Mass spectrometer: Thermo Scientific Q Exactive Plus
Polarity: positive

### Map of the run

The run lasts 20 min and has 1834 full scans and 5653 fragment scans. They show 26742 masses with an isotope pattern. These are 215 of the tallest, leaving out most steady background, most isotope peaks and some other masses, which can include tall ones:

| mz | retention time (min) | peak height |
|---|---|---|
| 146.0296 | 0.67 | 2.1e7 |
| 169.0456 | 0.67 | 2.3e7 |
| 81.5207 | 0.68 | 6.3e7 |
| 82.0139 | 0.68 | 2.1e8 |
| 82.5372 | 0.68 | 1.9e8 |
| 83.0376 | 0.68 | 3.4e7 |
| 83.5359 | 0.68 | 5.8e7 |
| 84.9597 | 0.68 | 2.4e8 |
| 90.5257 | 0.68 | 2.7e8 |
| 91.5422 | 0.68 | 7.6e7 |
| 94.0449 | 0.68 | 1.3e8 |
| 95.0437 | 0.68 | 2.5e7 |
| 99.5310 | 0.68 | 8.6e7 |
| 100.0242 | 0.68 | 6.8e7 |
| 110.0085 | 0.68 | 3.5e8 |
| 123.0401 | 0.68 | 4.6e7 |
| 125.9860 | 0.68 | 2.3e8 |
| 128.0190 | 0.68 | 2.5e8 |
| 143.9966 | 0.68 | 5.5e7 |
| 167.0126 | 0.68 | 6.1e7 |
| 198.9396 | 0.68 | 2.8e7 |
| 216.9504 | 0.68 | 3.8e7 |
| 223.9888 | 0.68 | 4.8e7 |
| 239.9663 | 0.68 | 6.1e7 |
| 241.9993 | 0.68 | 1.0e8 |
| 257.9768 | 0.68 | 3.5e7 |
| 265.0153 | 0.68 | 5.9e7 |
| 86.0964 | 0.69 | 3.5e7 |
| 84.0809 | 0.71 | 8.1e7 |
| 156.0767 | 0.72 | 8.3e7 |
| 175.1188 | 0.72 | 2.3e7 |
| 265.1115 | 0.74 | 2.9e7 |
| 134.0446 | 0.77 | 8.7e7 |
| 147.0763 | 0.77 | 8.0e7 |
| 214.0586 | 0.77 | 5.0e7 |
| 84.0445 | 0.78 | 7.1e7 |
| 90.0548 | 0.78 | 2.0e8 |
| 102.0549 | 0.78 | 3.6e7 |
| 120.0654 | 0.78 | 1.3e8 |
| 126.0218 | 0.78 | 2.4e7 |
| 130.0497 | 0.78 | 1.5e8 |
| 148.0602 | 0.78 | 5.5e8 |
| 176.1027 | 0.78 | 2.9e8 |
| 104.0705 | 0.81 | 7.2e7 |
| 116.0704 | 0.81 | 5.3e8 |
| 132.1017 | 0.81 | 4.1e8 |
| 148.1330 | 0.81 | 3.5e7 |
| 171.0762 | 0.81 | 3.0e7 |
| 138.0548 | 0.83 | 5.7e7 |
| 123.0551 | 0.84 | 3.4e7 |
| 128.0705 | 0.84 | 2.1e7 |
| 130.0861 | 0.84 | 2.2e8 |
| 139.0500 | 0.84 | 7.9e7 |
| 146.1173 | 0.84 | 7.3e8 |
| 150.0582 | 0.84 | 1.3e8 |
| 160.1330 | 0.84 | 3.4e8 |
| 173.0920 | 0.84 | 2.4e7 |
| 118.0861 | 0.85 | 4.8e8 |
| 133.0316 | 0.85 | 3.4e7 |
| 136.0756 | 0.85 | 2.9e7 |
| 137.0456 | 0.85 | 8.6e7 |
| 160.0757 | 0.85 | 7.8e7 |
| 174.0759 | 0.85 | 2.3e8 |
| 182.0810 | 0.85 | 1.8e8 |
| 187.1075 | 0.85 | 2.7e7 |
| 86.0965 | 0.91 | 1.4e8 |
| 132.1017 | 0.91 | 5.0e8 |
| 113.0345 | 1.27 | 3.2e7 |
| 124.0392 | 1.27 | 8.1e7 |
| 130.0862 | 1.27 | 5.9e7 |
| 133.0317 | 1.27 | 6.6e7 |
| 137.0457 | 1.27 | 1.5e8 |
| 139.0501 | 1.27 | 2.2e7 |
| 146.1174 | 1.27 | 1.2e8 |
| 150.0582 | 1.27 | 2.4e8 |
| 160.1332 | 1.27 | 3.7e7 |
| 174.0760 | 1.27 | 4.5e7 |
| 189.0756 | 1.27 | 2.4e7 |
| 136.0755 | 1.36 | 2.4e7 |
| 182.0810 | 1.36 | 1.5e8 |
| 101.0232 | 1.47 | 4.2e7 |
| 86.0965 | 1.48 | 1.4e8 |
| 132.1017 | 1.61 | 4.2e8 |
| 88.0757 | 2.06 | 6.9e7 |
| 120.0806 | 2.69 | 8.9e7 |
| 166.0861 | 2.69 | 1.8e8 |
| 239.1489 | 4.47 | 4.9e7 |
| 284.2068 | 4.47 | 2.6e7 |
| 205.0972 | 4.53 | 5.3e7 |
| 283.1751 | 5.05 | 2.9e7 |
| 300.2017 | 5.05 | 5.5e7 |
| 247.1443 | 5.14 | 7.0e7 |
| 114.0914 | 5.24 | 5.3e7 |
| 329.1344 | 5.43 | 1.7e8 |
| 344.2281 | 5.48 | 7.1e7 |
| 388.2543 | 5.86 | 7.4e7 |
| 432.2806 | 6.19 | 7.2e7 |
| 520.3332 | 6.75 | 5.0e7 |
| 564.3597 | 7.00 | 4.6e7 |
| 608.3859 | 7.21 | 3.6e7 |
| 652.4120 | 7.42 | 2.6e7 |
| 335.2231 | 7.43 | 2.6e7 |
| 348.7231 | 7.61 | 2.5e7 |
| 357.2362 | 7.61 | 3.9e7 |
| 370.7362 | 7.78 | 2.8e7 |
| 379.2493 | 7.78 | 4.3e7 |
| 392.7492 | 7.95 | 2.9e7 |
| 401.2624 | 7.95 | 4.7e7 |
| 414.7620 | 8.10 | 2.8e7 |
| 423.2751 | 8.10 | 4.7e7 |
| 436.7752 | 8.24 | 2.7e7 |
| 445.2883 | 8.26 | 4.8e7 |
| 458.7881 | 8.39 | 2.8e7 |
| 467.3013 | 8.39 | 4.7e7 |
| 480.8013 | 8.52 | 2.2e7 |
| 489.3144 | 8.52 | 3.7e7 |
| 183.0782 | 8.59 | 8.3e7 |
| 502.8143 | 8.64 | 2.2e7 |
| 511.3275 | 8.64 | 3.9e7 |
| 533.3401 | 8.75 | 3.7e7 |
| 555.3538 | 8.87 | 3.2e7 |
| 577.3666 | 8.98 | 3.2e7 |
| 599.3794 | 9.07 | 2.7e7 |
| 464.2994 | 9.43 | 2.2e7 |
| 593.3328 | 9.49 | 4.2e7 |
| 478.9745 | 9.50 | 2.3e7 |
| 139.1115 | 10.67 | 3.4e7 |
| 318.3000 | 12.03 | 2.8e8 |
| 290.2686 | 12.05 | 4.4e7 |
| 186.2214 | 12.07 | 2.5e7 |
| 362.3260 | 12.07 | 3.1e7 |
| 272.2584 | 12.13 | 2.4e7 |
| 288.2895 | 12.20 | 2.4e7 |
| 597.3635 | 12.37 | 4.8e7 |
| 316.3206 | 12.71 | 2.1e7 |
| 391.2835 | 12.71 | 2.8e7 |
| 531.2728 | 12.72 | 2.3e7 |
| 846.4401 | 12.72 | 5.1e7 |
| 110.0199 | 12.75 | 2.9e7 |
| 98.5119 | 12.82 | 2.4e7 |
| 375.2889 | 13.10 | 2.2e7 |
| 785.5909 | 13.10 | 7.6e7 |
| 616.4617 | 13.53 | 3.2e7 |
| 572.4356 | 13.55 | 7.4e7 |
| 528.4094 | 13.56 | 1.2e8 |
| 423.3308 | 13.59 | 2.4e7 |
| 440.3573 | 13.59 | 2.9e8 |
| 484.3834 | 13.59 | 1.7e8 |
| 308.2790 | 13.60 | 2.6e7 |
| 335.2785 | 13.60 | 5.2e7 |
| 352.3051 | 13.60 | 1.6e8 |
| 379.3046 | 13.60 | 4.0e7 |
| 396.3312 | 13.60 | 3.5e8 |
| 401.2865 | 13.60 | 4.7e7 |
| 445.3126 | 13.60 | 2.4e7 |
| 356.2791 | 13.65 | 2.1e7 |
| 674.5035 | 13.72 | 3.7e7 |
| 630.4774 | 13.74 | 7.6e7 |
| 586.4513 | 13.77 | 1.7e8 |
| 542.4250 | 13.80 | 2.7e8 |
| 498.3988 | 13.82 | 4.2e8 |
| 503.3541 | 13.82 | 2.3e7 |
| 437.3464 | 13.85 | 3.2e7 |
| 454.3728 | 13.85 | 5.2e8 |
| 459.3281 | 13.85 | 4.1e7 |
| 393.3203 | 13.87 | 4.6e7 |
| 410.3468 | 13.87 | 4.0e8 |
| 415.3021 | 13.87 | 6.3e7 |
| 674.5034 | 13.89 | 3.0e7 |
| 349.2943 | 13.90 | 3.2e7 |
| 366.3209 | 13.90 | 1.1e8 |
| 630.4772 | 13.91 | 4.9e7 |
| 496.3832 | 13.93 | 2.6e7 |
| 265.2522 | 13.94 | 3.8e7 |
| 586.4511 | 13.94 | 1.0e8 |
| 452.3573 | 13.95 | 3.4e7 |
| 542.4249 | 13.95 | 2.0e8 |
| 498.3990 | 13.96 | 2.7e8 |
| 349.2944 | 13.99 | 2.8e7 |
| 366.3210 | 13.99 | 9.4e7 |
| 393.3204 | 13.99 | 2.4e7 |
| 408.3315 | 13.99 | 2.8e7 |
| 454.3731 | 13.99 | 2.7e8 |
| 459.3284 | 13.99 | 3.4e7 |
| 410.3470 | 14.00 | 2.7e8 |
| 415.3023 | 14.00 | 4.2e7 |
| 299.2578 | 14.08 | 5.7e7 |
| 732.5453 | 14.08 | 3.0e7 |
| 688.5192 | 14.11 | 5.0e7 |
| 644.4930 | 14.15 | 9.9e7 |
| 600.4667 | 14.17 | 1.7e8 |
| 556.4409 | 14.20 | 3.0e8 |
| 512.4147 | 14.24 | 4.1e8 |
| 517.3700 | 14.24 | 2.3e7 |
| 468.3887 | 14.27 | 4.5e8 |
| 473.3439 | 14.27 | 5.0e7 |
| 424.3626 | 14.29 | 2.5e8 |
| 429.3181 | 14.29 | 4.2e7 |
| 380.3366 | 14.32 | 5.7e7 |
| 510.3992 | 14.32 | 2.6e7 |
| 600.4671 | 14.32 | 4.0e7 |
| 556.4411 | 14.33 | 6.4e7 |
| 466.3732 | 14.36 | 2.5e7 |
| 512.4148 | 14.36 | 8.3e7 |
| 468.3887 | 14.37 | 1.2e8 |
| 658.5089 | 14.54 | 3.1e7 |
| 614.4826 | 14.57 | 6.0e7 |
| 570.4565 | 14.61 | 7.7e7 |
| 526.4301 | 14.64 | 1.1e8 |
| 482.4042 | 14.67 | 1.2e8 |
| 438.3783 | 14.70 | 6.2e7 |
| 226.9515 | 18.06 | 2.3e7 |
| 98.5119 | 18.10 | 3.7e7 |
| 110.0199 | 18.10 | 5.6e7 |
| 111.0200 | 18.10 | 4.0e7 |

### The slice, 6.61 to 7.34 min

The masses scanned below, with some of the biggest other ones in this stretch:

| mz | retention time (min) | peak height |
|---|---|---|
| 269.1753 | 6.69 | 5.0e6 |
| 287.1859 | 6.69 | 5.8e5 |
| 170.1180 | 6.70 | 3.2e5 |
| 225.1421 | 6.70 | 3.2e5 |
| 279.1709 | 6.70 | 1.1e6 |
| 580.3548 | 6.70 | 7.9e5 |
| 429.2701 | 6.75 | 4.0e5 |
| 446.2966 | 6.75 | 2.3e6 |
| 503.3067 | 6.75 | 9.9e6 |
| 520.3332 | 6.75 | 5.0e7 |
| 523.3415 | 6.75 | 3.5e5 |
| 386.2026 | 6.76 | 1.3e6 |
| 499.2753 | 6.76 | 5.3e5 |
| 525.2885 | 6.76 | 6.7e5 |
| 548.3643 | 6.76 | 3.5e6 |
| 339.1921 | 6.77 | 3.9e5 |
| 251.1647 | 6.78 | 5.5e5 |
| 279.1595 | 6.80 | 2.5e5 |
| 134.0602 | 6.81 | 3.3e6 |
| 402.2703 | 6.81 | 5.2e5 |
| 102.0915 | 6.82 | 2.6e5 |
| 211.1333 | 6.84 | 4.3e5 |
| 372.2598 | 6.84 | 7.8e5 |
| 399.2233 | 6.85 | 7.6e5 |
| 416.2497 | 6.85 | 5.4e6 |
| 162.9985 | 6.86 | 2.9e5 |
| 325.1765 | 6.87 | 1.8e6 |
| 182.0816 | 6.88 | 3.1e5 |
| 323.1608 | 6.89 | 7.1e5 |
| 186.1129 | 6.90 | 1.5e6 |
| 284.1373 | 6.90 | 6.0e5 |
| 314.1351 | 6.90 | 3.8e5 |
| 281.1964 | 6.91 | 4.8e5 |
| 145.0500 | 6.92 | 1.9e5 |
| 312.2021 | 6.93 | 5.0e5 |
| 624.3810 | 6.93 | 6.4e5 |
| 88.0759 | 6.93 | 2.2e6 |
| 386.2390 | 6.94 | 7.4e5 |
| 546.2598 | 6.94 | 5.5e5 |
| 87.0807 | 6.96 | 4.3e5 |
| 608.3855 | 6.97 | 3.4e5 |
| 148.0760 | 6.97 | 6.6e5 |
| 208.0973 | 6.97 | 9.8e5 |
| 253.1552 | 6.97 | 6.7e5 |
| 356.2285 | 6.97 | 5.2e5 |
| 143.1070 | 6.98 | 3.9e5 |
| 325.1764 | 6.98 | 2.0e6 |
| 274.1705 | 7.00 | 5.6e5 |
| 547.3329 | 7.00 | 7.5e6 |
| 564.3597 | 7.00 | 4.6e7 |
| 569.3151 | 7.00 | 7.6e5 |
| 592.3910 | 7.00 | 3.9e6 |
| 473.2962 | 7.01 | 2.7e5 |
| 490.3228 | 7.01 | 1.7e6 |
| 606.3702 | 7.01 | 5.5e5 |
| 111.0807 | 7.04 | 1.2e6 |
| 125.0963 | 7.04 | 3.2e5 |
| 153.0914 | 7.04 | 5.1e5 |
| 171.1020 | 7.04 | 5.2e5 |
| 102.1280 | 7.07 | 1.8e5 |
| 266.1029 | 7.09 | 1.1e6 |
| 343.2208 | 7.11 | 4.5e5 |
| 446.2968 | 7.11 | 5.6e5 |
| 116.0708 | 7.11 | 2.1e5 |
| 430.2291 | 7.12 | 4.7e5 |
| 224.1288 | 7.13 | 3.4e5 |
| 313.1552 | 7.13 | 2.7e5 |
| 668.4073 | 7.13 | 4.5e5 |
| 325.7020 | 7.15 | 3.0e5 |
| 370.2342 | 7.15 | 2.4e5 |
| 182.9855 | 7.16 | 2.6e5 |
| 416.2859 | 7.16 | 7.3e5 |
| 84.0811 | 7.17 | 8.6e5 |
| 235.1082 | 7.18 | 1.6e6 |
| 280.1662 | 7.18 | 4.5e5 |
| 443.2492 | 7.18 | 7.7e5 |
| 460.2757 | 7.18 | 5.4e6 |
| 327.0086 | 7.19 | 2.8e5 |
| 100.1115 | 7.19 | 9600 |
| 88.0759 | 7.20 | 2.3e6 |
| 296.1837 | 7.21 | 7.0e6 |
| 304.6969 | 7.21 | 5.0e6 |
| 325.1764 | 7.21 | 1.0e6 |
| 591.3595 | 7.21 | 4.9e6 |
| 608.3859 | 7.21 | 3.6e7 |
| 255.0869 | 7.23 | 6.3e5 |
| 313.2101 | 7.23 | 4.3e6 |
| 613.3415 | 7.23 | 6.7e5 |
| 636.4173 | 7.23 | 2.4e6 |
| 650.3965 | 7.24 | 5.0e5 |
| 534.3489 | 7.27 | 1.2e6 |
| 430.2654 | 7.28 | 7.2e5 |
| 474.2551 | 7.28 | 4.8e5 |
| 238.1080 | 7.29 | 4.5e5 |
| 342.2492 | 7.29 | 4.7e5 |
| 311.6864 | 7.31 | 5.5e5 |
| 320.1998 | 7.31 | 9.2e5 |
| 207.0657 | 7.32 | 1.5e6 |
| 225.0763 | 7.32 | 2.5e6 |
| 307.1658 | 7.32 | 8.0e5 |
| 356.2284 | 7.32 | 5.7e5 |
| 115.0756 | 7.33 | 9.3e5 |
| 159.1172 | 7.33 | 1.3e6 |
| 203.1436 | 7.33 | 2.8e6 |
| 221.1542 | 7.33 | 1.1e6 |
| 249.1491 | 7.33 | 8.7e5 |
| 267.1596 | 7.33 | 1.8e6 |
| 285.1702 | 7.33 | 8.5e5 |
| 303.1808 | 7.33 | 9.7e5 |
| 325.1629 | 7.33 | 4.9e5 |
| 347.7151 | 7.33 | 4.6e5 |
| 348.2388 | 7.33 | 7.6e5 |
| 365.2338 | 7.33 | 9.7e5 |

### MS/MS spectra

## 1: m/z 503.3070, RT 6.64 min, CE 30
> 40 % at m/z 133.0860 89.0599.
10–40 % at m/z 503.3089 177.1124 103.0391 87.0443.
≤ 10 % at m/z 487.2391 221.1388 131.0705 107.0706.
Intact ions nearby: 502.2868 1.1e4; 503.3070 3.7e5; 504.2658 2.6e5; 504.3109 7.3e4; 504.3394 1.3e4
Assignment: Level 2: undecaethylene glycol | C22H46O12 | [M+H]+ | OCCOCCOCCOCCOCCOCCOCCOCCOCCOCCOCCO. Belongs to Organic oxygen compounds / Organooxygen compounds.
Peaks: 87.0443: C4H7O2+ | 89.0599: C4H9O2+ from *CCOCCO | 107.0706: C4H11O3+ from *OCCOCCO | 131.0705: C6H11O3+ | 177.1124: C8H17O4+ from *CCOCCOCCOCCO | 221.1388: C10H21O5+ from *CCOCCOCCOCCOCCO | 503.3089: C22H47O12+ precursor

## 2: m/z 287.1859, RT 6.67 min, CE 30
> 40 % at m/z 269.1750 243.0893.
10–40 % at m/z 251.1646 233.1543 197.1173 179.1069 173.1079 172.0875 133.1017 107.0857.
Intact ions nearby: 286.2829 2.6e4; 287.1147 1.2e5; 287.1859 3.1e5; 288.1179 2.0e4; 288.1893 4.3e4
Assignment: Best ion formula, uncertain: C15H27O5+. Confidence 0.55.
Peaks: 107.0857: C8H11+ | 172.0875: C12H12O+• | 197.1173: C11H17O3+ loss of C4H10O2 | 233.1543: C15H21O2+ loss of 3 H2O | 251.1646: C15H23O3+ loss of 2 H2O | 269.1750: C15H25O4+ loss of H2O

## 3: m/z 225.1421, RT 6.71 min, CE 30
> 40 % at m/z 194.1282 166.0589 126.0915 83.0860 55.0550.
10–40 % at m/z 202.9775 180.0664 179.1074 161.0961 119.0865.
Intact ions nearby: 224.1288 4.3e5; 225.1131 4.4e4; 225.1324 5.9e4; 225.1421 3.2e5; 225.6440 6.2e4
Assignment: By mass alone: 83.0860 C6H11+.

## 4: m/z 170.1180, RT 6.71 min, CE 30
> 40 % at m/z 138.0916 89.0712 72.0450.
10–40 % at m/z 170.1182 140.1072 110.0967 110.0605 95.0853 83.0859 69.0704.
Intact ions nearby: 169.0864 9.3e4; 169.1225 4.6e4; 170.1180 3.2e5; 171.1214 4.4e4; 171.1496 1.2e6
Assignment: Best ion formula, uncertain: C9H16NO2+. Confidence 0.50.
Peaks: 69.0704: C5H9+ | 72.0450: C3H6NO+ loss of C6H10O | 83.0859: C6H11+ loss of C3H5NO2 | 95.0853: C7H11+ loss of C2H5NO2 | 110.0605: C6H8NO+ loss of C3H8O | 110.0967: C7H12N+ loss of C2H4O2 | 138.0916: C8H12NO+ loss of CH4O | 140.1072: C8H14NO+ loss of CH2O | 170.1182: C9H16NO2+ precursor

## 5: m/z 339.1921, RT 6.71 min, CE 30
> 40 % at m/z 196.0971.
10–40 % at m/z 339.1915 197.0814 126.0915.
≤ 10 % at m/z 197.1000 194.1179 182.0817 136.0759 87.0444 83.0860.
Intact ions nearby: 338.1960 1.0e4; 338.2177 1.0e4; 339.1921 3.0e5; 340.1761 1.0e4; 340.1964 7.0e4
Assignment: By mass alone: 136.0759 C8H10NO+, 126.0915 C7H12NO+, 87.0444 C4H7O2+, 83.0860 C6H11+. Ranked ion formulas (unconfirmed): C17H27N2O5+ 0.30.

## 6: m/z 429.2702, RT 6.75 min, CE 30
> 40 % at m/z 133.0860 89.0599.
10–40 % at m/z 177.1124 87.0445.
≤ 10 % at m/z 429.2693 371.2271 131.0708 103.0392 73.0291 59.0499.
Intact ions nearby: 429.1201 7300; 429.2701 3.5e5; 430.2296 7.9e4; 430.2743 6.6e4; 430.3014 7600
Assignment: Likely formula C19H40O10 ([M+H]+, ion C19H41O10+). Confidence 0.86. Likely class: Organooxygen compounds.
Peaks: 59.0499: C3H7O+ | 73.0291: C3H5O2+ | 87.0445: C4H7O2+ | 89.0599: C4H9O2+ | 103.0392: C4H7O3+ | 131.0708: C6H11O3+ | 177.1124: C8H17O4+ | 371.2271: C16H35O9+ loss of C3H6O | 429.2693: C19H41O10+ precursor
Candidates for C19H40O10 [M+H]+, with the chance of each: CC(O)COCCOCCOCCOCCOCCOCCOCCOCCO: 0.13 | CC(CO)OCCOCCOCCOCCOCCOCCOCCOCCO (in silico): 0.06 | OCCCOCCOCCOCCOCCOCCOCCOCCOCCO (in silico): 0.04 | nonaethylene glycol monomethyl ether, COCCOCCOCCOCCOCCOCCOCCOCCOCCO: 0.04 | other: 0.73

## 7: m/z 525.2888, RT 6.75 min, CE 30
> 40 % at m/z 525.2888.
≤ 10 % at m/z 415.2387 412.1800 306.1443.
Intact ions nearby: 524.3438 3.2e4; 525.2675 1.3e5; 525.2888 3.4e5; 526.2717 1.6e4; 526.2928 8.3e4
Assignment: Comes out with scan 1, and the two masses fit one molecule, C22H46O12, as [M+H]+ there and [M+Na]+ here. So this ion is probably C22H46NaO12+.

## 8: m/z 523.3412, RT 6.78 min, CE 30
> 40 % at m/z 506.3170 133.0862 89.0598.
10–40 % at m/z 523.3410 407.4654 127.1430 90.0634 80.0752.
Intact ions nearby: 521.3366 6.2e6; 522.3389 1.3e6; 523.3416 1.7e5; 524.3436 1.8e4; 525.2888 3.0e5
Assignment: By mass alone: 89.0598 C4H9O2+. Often a marker: 89.0598 (polyethylene glycol unit); isomers are possible. Ranked ion formulas (unconfirmed): C25H51N2O7S+ 0.31.

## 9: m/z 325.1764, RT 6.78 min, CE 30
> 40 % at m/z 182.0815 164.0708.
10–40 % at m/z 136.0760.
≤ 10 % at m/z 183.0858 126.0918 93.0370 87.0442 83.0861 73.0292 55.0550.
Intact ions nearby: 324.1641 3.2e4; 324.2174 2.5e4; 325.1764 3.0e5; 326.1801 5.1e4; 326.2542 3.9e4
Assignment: Best ion formula, uncertain: C16H25N2O5+. The call may need more than this one scan. Confidence 0.69.
Peaks: 55.0550: C4H7+ | 73.0292: C3H5O2+ | 83.0861: C6H11+ | 126.0918: C7H12NO+ | 136.0760: C8H10NO+ | 164.0708: C9H10NO2+ | 182.0815: C9H12NO3+

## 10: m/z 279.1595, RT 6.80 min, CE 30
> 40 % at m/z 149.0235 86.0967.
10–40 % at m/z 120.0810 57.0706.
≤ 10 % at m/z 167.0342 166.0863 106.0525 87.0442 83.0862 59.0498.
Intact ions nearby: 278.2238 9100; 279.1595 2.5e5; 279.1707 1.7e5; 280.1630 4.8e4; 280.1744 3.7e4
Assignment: By mass alone: 120.0810 C8H10N+, 87.0442 C4H7O2+, 86.0967 C5H12N+, 57.0706 C4H9+. Often a marker: 120.0810 (phenylalanine immonium), 86.0967 (leucine or isoleucine immonium); isomers are possible.

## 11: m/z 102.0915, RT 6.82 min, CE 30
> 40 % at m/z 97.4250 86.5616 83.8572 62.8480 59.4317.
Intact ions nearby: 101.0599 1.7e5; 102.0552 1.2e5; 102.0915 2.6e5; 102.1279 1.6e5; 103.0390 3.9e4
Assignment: Best ion formula, uncertain: C5H12NO+. This scan alone may not settle the call. Much of the strong signal is not assigned to this ion. The spectrum may be mixed.

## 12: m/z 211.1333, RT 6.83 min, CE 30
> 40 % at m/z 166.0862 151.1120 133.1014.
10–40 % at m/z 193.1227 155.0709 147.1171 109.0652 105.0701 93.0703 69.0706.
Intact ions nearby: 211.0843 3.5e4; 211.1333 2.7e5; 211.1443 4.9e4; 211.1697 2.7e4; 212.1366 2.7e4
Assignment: Losses from the precursor: H2O to 193.1227, C4H8 to 155.0709, C2H4O2 to 151.1120, CH2O2 + H2O to 147.1171. By mass alone: 155.0709 C8H11O3+, 151.1120 C10H15O+, 147.1171 C11H15+, 109.0652 C7H9O+, 105.0701 C8H9+, 93.0703 C7H9+, 69.0706 C5H9+.

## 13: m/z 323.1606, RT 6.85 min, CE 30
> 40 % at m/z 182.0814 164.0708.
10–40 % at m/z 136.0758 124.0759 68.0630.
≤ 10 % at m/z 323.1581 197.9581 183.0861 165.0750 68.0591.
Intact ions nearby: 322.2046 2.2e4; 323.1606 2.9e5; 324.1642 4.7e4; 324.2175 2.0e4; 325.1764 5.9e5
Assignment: Best ion formula, uncertain: C16H23N2O5+. Confidence 0.51.
Peaks: 124.0759: C7H10NO+ | 136.0758: C8H10NO+ | 164.0708: C9H10NO2+ | 182.0814: C9H12NO3+ | 323.1581: C16H23N2O5+ precursor

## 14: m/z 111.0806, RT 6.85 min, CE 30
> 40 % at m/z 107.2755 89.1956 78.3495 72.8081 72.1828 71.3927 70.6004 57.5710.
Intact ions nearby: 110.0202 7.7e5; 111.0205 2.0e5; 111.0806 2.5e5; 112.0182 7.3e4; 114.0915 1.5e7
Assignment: Best ion formula, uncertain: C7H11O+. Possibly formed in the source. Much of the strong signal is not assigned to this ion. The spectrum may be mixed.

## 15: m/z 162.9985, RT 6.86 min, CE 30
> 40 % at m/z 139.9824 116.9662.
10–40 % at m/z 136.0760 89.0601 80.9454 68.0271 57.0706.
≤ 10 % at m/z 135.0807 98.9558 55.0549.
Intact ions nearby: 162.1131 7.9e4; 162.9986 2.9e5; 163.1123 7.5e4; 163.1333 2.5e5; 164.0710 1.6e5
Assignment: Reads as inorganic or metal-containing ion. Confidence 0.80. The spectrum may be mixed.

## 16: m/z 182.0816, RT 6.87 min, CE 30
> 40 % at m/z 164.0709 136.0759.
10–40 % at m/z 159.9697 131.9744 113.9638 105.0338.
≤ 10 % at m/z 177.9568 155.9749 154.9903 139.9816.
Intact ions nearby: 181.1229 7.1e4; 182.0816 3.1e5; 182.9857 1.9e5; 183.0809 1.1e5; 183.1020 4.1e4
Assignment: Elutes with scan 13, whose fragments include this mass, so it may be a piece formed before the scan. Going by this scan only: Likely formula C9H11NO3 ([M+H]+, ion C9H12NO3+). Confidence 0.87.
Peaks: 105.0338: C7H5O+ loss of C2H7NO2 | 136.0759: C8H10NO+ loss of CH2O2 | 164.0709: C9H10NO2+ loss of H2O

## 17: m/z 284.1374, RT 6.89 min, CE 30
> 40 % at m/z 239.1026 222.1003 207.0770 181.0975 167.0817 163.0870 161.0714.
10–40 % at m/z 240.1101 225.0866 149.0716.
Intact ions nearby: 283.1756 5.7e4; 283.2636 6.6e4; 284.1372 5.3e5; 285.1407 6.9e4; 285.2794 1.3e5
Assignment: By mass alone: 167.0817 C8H11N2O2+.

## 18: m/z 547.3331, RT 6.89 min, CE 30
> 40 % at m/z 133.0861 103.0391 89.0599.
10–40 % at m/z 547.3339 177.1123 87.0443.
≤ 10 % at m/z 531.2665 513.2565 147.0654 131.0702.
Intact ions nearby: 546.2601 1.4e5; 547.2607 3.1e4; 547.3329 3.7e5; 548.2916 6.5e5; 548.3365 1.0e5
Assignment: [M+H]+ of C24H50O13, probably dodecaethylene glycol, OCCOCCOCCOCCOCCOCCOCCOCCOCCOCCOCCOCCO. Confidence 0.80. Likely class: Organooxygen compounds.
Peaks: 87.0443: C4H7O2+ | 89.0599: C4H9O2+ from *CCOCCO | 103.0391: C4H7O3+ | 131.0702: C6H11O3+ | 147.0654: C6H11O4+ | 177.1123: C8H17O4+ from *CCOCCOCCOCCO | 547.3339: C24H51O13+ precursor
Candidates for C24H50O13 [M+H]+, with the chance of each: dodecaethylene glycol, OCCOCCOCCOCCOCCOCCOCCOCCOCCOCCOCCOCCO: 0.80 | other: 0.20

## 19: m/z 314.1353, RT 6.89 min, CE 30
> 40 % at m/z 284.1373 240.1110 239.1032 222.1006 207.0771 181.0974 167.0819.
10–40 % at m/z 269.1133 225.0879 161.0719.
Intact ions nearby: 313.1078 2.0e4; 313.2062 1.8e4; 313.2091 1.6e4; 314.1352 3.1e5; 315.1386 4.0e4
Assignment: Losses from the precursor: CH3NO to 269.1133, C2H5NO2 to 239.1032. By mass alone: 167.0819 C8H11N2O2+. Ranked ion formulas (unconfirmed): C11H25NO7P+ 0.15.

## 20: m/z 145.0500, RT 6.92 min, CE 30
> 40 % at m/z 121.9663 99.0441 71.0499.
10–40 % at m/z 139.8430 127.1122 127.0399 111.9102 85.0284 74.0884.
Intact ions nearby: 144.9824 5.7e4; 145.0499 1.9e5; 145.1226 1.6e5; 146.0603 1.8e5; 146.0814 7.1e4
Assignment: Ion formula C6H9O4+; adduct and structure open. This scan alone may not settle the call. Confidence 0.98. The spectrum may be mixed.
Peaks: 71.0499: C4H7O+ loss of C2H2O3 | 85.0284: C4H5O2+ loss of C2H4O2 | 99.0441: C5H7O2+ loss of CH2O2 | 127.0399: C6H7O3+ loss of H2O

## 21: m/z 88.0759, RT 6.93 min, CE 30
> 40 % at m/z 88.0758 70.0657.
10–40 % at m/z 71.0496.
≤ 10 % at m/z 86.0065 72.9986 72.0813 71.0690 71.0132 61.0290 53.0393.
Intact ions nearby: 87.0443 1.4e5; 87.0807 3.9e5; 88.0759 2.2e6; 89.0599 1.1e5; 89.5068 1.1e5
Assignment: Likely formula C4H9NO ([M+H]+, ion C4H10NO+). Confidence 0.95.
Peaks: 53.0393: C4H5+ loss of H2O + NH3 | 70.0657: C4H8N+ loss of H2O | 71.0496: C4H7O+ loss of NH3 | 88.0758: C4H10NO+ precursor
Candidates for C4H9NO [M+H]+, with the chance of each: 3-iminobutan-2-ol, CC(=N)C(C)O: 0.13 | 4-iminobutan-2-ol, CC(O)CC=N: 0.08 | 4-iminobutan-1-ol, N=CCCCO: 0.05 | other: 0.74

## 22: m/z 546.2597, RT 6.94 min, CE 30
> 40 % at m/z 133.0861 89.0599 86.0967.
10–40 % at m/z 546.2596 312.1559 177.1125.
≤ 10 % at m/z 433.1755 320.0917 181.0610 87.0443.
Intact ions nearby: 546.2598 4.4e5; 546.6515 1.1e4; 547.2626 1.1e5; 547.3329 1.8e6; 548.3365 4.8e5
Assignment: By mass alone: 89.0599 C4H9O2+, 87.0443 C4H7O2+, 86.0967 C5H12N+. Often a marker: 89.0599 (polyethylene glycol unit), 86.0967 (leucine or isoleucine immonium); isomers are possible.

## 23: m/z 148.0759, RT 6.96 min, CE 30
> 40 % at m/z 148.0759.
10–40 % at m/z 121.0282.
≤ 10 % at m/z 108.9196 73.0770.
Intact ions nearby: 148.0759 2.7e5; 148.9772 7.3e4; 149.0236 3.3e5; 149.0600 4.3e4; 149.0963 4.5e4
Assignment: Ion formula C9H10NO+; adduct and structure open. Possibly formed in the source.

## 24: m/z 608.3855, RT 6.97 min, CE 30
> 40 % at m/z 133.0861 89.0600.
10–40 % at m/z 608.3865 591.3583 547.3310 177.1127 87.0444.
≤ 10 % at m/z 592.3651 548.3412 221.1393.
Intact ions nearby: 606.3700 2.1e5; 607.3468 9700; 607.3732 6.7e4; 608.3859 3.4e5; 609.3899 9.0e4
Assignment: C26H54O14, [M+NH4]+: HO-PEG13-OH or an isomer (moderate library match). OCCOCCOCCOCCOCCOCCOCCOCCOCCOCCOCCOCCOCCO.
Peaks: 87.0444: C4H7O2+ | 89.0600: C4H9O2+ | 177.1127: C8H17O4+ | 221.1393: C10H21O5+ | 608.3865: C26H58NO14+ precursor

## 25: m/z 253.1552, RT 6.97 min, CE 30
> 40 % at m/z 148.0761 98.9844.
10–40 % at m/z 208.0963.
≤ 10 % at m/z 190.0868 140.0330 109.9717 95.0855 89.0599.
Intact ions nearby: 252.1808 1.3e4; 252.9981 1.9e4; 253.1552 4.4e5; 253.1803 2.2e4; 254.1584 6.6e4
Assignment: Losses from the precursor: C2H7N to 208.0963. By mass alone: 95.0855 C7H11+, 89.0599 C4H9O2+.

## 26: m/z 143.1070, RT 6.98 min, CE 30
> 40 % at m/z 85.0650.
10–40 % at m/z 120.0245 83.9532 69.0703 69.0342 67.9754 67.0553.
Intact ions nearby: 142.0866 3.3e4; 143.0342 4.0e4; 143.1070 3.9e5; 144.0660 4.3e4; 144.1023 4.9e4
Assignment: Best ion formula, uncertain: C8H15O2+. Confidence 0.90.
Peaks: 69.0342: C4H5O+ loss of C4H10O | 69.0703: C5H9+ loss of C3H6O2 | 85.0650: C5H9O+ loss of C3H6O

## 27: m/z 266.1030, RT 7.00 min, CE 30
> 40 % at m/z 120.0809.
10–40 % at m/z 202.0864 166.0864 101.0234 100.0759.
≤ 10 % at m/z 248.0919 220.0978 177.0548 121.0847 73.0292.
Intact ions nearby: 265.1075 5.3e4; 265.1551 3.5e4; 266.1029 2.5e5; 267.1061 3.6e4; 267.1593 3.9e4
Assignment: [M+H]+ of C13H15NO5, probably N-succinyl-phenylalanine, O=C(O)CCC(=O)NC(Cc1ccccc1)C(=O)O. Confidence 0.74. Likely class: Carboxylic acids and derivatives.
Peaks: 73.0292: C3H5O2+ | 100.0759: C5H10NO+ | 101.0234: C4H5O3+ from *C(=O)CCC(=O)O | 120.0809: C8H10N+ phenylalanine immonium | 166.0864: C9H12NO2+ from *NC(Cc1ccccc1)C(=O)O | 177.0548: C10H9O3+ loss of C3H7NO2 | 202.0864: C12H12NO2+ loss of CH2O2 + H2O | 220.0978: C12H14NO3+ loss of CH2O2 | 248.0919: C13H14NO4+ loss of H2O
Candidates for C13H15NO5 [M+H]+, with the chance of each: N-succinyl-phenylalanine, O=C(O)CCC(=O)NC(Cc1ccccc1)C(=O)O: 0.74 | other: 0.26

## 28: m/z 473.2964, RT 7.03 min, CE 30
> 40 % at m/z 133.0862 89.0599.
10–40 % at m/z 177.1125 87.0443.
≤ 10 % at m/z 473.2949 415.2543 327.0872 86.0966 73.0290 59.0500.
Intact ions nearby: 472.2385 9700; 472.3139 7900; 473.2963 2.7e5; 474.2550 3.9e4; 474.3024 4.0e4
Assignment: Likely formula C21H44O11 ([M+H]+, ion C21H45O11+). Confidence 0.81.
Peaks: 59.0500: C3H7O+ | 73.0290: C3H5O2+ | 87.0443: C4H7O2+ | 89.0599: C4H9O2+ | 177.1125: C8H17O4+ | 415.2543: C18H39O10+ loss of C3H6O | 473.2949: C21H45O11+ precursor

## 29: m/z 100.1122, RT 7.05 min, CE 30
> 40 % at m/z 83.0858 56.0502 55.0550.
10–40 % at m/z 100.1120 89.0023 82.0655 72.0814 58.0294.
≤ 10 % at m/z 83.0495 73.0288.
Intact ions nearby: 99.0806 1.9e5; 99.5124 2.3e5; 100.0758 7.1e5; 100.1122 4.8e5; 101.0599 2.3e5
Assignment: Likely formula C6H13N ([M+H]+, ion C6H14N+). Confidence 0.98.
Peaks: 55.0550: C4H7+ loss of C2H7N | 56.0502: C3H6N+ loss of C3H8 | 72.0814: C4H10N+ loss of C2H4 | 83.0858: C6H11+ loss of NH3 | 100.1120: C6H14N+ precursor
Candidates for C6H13N [M+H]+, with the chance of each: Cyclohexylamine, NC1CCCCC1: 0.44 | other: 0.56

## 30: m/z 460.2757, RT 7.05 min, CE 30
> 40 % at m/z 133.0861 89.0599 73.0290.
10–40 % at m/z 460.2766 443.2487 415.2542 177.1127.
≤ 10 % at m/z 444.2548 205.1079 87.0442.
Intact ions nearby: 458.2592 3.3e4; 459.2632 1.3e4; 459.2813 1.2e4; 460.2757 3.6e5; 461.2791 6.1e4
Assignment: Likely formula C19H38O11 ([M+NH4]+, ion C19H42NO11+). Confidence 0.95. Likely class: Carboxylic acids and derivatives.
Peaks: 73.0290: C3H5O2+ | 87.0442: C4H7O2+ | 89.0599: C4H9O2+ | 177.1127: C8H17O4+ | 205.1079: C9H17O5+ | 415.2542: C18H39O10+ loss of CH3NO | 443.2487: C19H39O11+ loss of NH3 | 460.2766: C19H42NO11+ precursor
Candidates for C19H38O11 [M+NH4]+, with the chance of each: O=COCCOCCOCCOCCOCCOCCOCCOCCOCCO (in silico): 0.21 | other: 0.79

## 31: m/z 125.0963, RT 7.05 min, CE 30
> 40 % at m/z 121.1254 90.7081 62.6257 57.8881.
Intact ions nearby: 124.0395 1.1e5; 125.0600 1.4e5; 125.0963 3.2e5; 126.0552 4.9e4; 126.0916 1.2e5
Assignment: Best ion formula, uncertain: C8H13O+. Possibly formed in the source. Much of the strong signal is not assigned to this ion.

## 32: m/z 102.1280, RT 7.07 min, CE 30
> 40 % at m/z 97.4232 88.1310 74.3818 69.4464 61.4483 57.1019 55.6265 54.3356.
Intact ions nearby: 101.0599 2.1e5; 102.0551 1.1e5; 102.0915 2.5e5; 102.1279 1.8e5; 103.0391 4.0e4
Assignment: Best ion formula, uncertain: C6H16N+. This scan alone may not settle the call. Much of the strong signal is not assigned to this ion. The spectrum may be mixed.

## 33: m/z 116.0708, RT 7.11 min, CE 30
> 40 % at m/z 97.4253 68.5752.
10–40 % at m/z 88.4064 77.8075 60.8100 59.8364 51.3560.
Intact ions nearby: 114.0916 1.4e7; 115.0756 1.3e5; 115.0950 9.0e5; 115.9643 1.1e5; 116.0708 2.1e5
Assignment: Best ion formula, uncertain: C5H10NO2+. This scan alone may not settle the call. Much of the strong signal is not assigned to this ion. The spectrum may be mixed.

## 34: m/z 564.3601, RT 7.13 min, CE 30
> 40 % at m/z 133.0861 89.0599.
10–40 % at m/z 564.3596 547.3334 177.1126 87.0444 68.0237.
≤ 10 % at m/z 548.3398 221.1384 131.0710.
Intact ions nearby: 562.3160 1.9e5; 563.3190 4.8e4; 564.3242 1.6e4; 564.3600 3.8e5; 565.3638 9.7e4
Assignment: This mass peaks at the same time as that of scan 18, and together they fit one molecule, C24H50O13, as [M+H]+ there and [M+NH4]+ here. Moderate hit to dodecaethylene glycol, OCCOCCOCCOCCOCCOCCOCCOCCOCCOCCOCCOCCO; C24H50O13 as [M+NH4]+. The formula is firmer than the structure. (Organic oxygen compounds > Organooxygen compounds).
Peaks: 87.0444: C4H7O2+ | 89.0599: C4H9O2+ | 131.0710: C6H11O3+ | 177.1126: C8H17O4+ | 221.1384: C10H21O5+ | 547.3334: C24H51O13+ loss of NH3 | 564.3596: C24H54NO13+ precursor

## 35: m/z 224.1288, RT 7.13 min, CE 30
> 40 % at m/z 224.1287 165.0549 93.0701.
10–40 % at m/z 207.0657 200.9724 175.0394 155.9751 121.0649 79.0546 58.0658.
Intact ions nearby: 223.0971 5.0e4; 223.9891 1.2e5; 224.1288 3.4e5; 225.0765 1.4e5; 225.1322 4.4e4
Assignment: Ion formula C12H18NO3+; adduct and structure open. Confidence 1.00.
Peaks: 58.0658: C3H8N+ | 79.0546: C6H7+ | 93.0701: C7H9+ | 121.0649: C8H9O+ | 165.0549: C9H9O3+ loss of C3H9N | 224.1287: C12H18NO3+ precursor

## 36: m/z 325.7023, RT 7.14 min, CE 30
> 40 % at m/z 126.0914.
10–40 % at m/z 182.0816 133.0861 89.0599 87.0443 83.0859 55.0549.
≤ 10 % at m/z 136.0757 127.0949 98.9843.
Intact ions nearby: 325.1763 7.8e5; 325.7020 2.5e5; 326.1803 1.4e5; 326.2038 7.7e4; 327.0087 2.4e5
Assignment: By mass alone: 89.0599 C4H9O2+, 87.0443 C4H7O2+, 83.0859 C6H11+, 55.0549 C4H7+. Often a marker: 89.0599 (polyethylene glycol unit); isomers are possible. The spectrum may be mixed.

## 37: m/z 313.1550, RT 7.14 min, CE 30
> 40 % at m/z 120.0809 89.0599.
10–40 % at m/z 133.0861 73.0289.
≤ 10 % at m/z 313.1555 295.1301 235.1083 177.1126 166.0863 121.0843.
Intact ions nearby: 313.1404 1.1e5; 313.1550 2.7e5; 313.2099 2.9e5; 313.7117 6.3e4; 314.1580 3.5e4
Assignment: Likely Phe-Phe, NC(Cc1ccccc1)C(=O)NC(Cc1ccccc1)C(=O)O or a close isomer (C18H20N2O3, [M+H]+). Confidence 0.89. Likely class: Carboxylic acids and derivatives. The spectrum may be mixed.
Peaks: 73.0289: C3H5O2+ | 120.0809: C8H10N+ | 166.0863: C9H12NO2+ | 235.1083: C12H15N2O3+ loss of C6H6 | 313.1555: C18H21N2O3+ precursor

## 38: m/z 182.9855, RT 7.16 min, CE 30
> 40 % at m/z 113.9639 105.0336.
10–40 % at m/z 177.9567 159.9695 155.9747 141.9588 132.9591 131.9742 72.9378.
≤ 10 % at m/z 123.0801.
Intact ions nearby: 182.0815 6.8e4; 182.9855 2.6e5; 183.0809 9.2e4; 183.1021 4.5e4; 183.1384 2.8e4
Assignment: Losses from the precursor: HCN to 155.9747.

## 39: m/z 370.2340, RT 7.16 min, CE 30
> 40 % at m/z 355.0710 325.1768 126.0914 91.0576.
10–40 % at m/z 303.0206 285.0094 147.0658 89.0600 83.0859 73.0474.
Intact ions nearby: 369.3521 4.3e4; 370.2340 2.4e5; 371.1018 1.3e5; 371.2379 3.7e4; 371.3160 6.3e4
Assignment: Losses from the precursor: C2H7N to 325.1768. By mass alone: 126.0914 C7H12NO+, 89.0600 C4H9O2+, 83.0859 C6H11+. Often a marker: 89.0600 (polyethylene glycol unit); isomers are possible.

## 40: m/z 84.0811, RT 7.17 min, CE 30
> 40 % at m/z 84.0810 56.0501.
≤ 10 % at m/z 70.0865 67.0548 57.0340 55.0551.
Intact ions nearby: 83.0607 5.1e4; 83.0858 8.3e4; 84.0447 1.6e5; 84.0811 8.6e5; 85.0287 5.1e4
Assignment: Ion formula C5H10N+; adduct and structure open. Confidence 1.00.
Peaks: 55.0551: C4H7+ loss of CH3N | 56.0501: C3H6N+ loss of C2H4 | 67.0548: C5H7+ loss of NH3 | 84.0810: C5H10N+ precursor
Candidates, with the chance of each: Prolinol, OCC1CCCN1 as [M+H-H2O]+: 0.21 | piperidin-3-ol, OC1CCCNC1 as [M+H-H2O]+: 0.10 | Tetrahydropyridine, C1=CNCCC1 as [M+H]+: 0.05 | other: 0.64

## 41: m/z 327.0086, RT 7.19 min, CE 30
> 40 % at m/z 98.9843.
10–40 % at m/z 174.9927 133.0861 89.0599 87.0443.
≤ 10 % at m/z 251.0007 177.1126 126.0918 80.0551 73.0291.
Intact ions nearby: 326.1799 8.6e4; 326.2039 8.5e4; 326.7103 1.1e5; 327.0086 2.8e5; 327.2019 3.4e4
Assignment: Best ion formula, uncertain: C9H19Cl3O4P+. This scan alone may not settle the call.

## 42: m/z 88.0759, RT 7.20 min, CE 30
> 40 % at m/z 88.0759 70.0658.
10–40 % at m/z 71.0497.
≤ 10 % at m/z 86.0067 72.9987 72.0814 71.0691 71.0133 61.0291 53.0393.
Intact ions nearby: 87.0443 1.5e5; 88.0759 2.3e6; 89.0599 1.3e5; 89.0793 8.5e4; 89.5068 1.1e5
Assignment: Likely formula C4H9NO ([M+H]+, ion C4H10NO+). Confidence 0.95.
Peaks: 53.0393: C4H5+ loss of H2O + NH3 | 70.0658: C4H8N+ loss of H2O | 71.0497: C4H7O+ loss of NH3 | 88.0759: C4H10NO+ precursor
Candidates for C4H9NO [M+H]+, with the chance of each: 3-iminobutan-2-ol, CC(=N)C(C)O: 0.13 | 4-iminobutan-2-ol, CC(O)CC=N: 0.08 | 4-iminobutan-1-ol, N=CCCCO: 0.05 | other: 0.74

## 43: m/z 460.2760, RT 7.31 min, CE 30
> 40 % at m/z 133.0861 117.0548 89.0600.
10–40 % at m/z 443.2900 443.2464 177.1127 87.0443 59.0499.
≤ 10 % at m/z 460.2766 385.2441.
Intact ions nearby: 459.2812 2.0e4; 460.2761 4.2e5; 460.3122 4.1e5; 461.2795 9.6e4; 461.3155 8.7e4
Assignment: [M+NH4]+ of C19H38O11, probably COC(=O)COCCOCCOCCOCCOCCOCCOCCOCCO. Confidence 0.71. Likely class: Carboxylic acids and derivatives. The spectrum may be mixed.
Peaks: 59.0499: C3H7O+ | 87.0443: C4H7O2+ | 89.0600: C4H9O2+ from *CCOCCO | 117.0548: C5H9O3+ | 177.1127: C8H17O4+ from *CCOCCOCCOCCO | 385.2441: C17H37O9+ loss of C2H5NO2 | 460.2766: C19H42NO11+ precursor
Candidates for C19H38O11 [M+NH4]+, with the chance of each: COC(=O)COCCOCCOCCOCCOCCOCCOCCOCCO: 0.71 | O=C(O)CCOCCOCCOCCOCCOCCOCCOCCOCCO: 0.05 | other: 0.24

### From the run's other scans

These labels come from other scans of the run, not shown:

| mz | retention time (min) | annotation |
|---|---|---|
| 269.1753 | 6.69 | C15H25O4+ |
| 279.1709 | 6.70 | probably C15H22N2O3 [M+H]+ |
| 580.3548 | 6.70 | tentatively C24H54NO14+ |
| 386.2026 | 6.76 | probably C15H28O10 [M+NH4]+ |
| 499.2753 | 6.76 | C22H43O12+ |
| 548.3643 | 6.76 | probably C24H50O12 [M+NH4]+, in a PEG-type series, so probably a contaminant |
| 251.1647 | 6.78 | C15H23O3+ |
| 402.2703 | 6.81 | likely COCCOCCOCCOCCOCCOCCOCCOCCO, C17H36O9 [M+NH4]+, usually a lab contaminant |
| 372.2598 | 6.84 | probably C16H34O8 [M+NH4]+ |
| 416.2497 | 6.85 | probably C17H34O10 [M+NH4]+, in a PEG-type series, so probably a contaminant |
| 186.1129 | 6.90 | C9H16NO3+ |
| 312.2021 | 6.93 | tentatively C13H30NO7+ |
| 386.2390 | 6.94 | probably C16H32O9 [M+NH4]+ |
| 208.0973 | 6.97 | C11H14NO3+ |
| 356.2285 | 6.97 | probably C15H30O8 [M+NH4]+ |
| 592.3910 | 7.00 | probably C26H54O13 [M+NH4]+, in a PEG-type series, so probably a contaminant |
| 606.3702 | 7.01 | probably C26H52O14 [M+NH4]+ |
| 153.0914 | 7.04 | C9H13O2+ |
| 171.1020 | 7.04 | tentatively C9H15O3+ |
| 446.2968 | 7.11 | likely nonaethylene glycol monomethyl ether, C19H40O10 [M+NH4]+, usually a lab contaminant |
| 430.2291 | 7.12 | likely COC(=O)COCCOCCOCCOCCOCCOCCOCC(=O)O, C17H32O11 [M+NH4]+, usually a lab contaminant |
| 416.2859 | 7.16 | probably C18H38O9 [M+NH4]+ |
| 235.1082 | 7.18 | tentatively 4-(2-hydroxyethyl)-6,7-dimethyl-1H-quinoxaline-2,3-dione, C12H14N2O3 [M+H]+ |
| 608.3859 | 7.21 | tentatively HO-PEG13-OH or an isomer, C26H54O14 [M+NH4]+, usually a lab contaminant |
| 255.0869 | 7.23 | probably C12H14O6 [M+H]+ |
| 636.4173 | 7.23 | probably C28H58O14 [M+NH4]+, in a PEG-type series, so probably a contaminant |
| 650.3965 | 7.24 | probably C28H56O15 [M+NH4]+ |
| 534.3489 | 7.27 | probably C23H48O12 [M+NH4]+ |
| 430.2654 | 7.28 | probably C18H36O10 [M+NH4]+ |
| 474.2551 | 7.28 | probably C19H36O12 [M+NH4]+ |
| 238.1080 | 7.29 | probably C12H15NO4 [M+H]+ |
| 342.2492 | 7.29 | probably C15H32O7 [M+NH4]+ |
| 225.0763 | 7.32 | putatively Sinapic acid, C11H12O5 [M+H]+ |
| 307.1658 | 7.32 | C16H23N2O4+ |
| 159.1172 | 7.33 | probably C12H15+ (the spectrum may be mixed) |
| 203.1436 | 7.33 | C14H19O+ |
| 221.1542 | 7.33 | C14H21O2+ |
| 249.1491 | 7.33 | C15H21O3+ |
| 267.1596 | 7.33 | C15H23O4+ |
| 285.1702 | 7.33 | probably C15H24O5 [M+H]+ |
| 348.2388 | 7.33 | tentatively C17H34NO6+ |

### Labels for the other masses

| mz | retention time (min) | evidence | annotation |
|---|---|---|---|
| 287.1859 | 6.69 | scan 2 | tentatively C15H27O5+ |
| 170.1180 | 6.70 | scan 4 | tentatively C9H16NO2+ |
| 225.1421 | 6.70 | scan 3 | unassigned |
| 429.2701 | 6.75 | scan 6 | probably C19H40O10 [M+H]+ |
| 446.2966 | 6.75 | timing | probably [M+NH4]+ of the molecule that gives 429.2701 (C19H40O10) |
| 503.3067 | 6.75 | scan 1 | putatively undecaethylene glycol, C22H46O12 [M+H]+, usually a lab contaminant |
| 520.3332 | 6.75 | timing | probably [M+NH4]+ of the molecule that gives 503.3067 (putatively undecaethylene glycol), usually a lab contaminant |
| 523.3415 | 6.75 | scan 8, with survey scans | probably an isotope peak of 520.3332 |
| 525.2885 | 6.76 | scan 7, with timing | probably [M+Na]+ of the molecule that gives 503.3067 (putatively undecaethylene glycol), usually a lab contaminant |
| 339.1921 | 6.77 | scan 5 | unassigned |
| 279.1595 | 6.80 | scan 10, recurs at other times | unassigned (perhaps background, or a peak's tail) |
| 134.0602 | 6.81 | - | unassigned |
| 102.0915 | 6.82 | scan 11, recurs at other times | tentatively C5H12NO+ (the spectrum may be mixed) (perhaps background, or a peak's tail) |
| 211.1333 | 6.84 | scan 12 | unassigned |
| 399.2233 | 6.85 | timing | probably [M+H]+ of the molecule that gives 416.2497 (C17H34O10), in a PEG-type series, so probably a contaminant |
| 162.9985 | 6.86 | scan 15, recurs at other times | probably an inorganic or metal-containing ion (perhaps background, or a peak's tail) |
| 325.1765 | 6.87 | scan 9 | tentatively C16H25N2O5+ |
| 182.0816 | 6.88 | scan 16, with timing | C9H12NO3+, probably an in-source fragment of the molecule that gives 323.1608 (tentatively C16H23N2O5+) |
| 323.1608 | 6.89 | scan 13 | tentatively C16H23N2O5+ |
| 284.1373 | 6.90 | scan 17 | unassigned |
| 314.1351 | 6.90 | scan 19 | unassigned |
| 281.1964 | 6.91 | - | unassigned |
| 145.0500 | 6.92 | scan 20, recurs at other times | probably C6H9O4+ (the spectrum may be mixed) (perhaps background, or a peak's tail) |
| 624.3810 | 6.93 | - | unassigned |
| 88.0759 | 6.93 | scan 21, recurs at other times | probably C4H9NO [M+H]+ (perhaps background, or a peak's tail) |
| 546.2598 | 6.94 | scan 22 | unassigned |
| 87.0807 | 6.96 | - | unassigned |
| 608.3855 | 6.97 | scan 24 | tentatively HO-PEG13-OH or an isomer, C26H54O14 [M+NH4]+, usually a lab contaminant |
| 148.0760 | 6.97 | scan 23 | probably C9H10NO+ |
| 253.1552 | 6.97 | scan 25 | unassigned |
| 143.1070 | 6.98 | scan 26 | tentatively C8H15O2+ |
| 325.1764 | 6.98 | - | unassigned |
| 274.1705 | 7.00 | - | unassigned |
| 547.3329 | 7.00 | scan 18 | likely dodecaethylene glycol, C24H50O13 [M+H]+, usually a lab contaminant |
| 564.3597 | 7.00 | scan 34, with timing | probably [M+NH4]+ of the molecule that gives 547.3329 (likely dodecaethylene glycol), usually a lab contaminant |
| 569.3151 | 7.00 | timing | probably [M+Na]+ of the molecule that gives 547.3329 (likely dodecaethylene glycol), usually a lab contaminant |
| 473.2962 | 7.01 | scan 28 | probably C21H44O11 [M+H]+ |
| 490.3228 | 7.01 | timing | probably [M+NH4]+ of the molecule that gives 473.2962 (C21H44O11) |
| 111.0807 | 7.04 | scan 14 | tentatively C7H11O+ (the spectrum may be mixed) |
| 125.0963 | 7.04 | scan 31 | tentatively C8H13O+ (the spectrum may be mixed) |
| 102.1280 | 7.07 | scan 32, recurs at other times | tentatively C6H16N+ (the spectrum may be mixed) (perhaps background, or a peak's tail) |
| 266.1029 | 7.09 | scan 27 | likely N-succinyl-phenylalanine, C13H15NO5 [M+H]+ |
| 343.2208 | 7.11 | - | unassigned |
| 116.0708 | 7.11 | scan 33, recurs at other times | tentatively C5H10NO2+ (the spectrum may be mixed) (perhaps background, or a peak's tail) |
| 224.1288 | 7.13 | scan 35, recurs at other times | C12H18NO3+ (perhaps background, or a peak's tail) |
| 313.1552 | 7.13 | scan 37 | likely Phe-Phe or an isomer, C18H20N2O3 [M+H]+ (the spectrum may be mixed) |
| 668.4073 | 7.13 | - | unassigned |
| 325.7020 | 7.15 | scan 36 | unassigned |
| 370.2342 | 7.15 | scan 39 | unassigned |
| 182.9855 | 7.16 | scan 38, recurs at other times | unassigned (perhaps background, or a peak's tail) |
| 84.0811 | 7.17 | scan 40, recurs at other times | C5H10N+ (perhaps background, or a peak's tail) |
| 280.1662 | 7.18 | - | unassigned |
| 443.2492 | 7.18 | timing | probably [M+H]+ of the molecule that gives 460.2757 (likely COC(=O)COCCOCCOCCOCCOCCOCCOCCOCCO), usually a lab contaminant |
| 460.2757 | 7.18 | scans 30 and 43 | likely COC(=O)COCCOCCOCCOCCOCCOCCOCCOCCO, C19H38O11 [M+NH4]+ (the spectrum may be mixed), usually a lab contaminant |
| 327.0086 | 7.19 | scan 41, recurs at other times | tentatively C9H19Cl3O4P+ (perhaps background, or a peak's tail) |
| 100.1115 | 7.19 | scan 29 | probably C6H13N [M+H]+ |
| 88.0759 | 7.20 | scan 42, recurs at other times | probably C4H9NO [M+H]+ (perhaps background, or a peak's tail) |
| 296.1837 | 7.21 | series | probably an ethoxylated polymer, in a series with steps of C2H4O |
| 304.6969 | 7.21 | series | probably an ethoxylated polymer, in a series with steps of C2H4O |
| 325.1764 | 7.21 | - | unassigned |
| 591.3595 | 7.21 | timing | probably [M+H]+ of the molecule that gives 608.3859 (tentatively HO-PEG13-OH or an isomer), usually a lab contaminant |
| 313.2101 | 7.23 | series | probably an ethoxylated polymer, in a series with steps of C2H4O |
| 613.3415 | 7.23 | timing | probably [M+Na]+ of the molecule that gives 608.3859 (tentatively HO-PEG13-OH or an isomer), usually a lab contaminant |
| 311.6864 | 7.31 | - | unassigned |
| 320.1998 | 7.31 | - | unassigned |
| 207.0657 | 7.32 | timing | probably [M+H-H2O]+ of the molecule that gives 225.0763 (putatively Sinapic acid) |
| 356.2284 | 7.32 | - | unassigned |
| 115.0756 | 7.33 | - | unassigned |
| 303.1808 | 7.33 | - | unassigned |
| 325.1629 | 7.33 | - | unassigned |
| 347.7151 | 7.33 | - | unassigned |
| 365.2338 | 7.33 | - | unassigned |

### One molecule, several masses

- At 6.75 min, 3 masses probably come from one molecule, putatively undecaethylene glycol (C22H46O12), usually a lab contaminant: 503.3067 [M+H]+, 525.2885 [M+Na]+ and 520.3332 [M+NH4]+.
- At 6.75 min, 2 masses probably come from one molecule, C19H40O10: 429.2701 [M+H]+ and 446.2966 [M+NH4]+.
- At 6.85 min, 2 masses probably come from one molecule, C17H34O10, in a PEG-type series, so probably a contaminant: 416.2497 [M+NH4]+ and 399.2233 [M+H]+.
- At 7.00 min, 3 masses probably come from one molecule, likely dodecaethylene glycol (C24H50O13), usually a lab contaminant: 547.3329 [M+H]+, 569.3151 [M+Na]+ and 564.3597 [M+NH4]+.
- At 7.01 min, 2 masses probably come from one molecule, C21H44O11: 473.2962 [M+H]+ and 490.3228 [M+NH4]+.
- At 7.18 min, 2 masses probably come from one molecule, likely COC(=O)COCCOCCOCCOCCOCCOCCOCCOCCO (C19H38O11), usually a lab contaminant: 460.2757 [M+NH4]+ and 443.2492 [M+H]+.
- At 7.21 min, 3 masses probably come from one molecule, tentatively HO-PEG13-OH or an isomer (C26H54O14), usually a lab contaminant: 608.3859 [M+NH4]+, 591.3595 [M+H]+ and 613.3415 [M+Na]+.
- At 7.32 min, 2 masses probably come from one molecule, putatively Sinapic acid (C11H12O5): 225.0763 [M+H]+ and 207.0657 [M+H-H2O]+.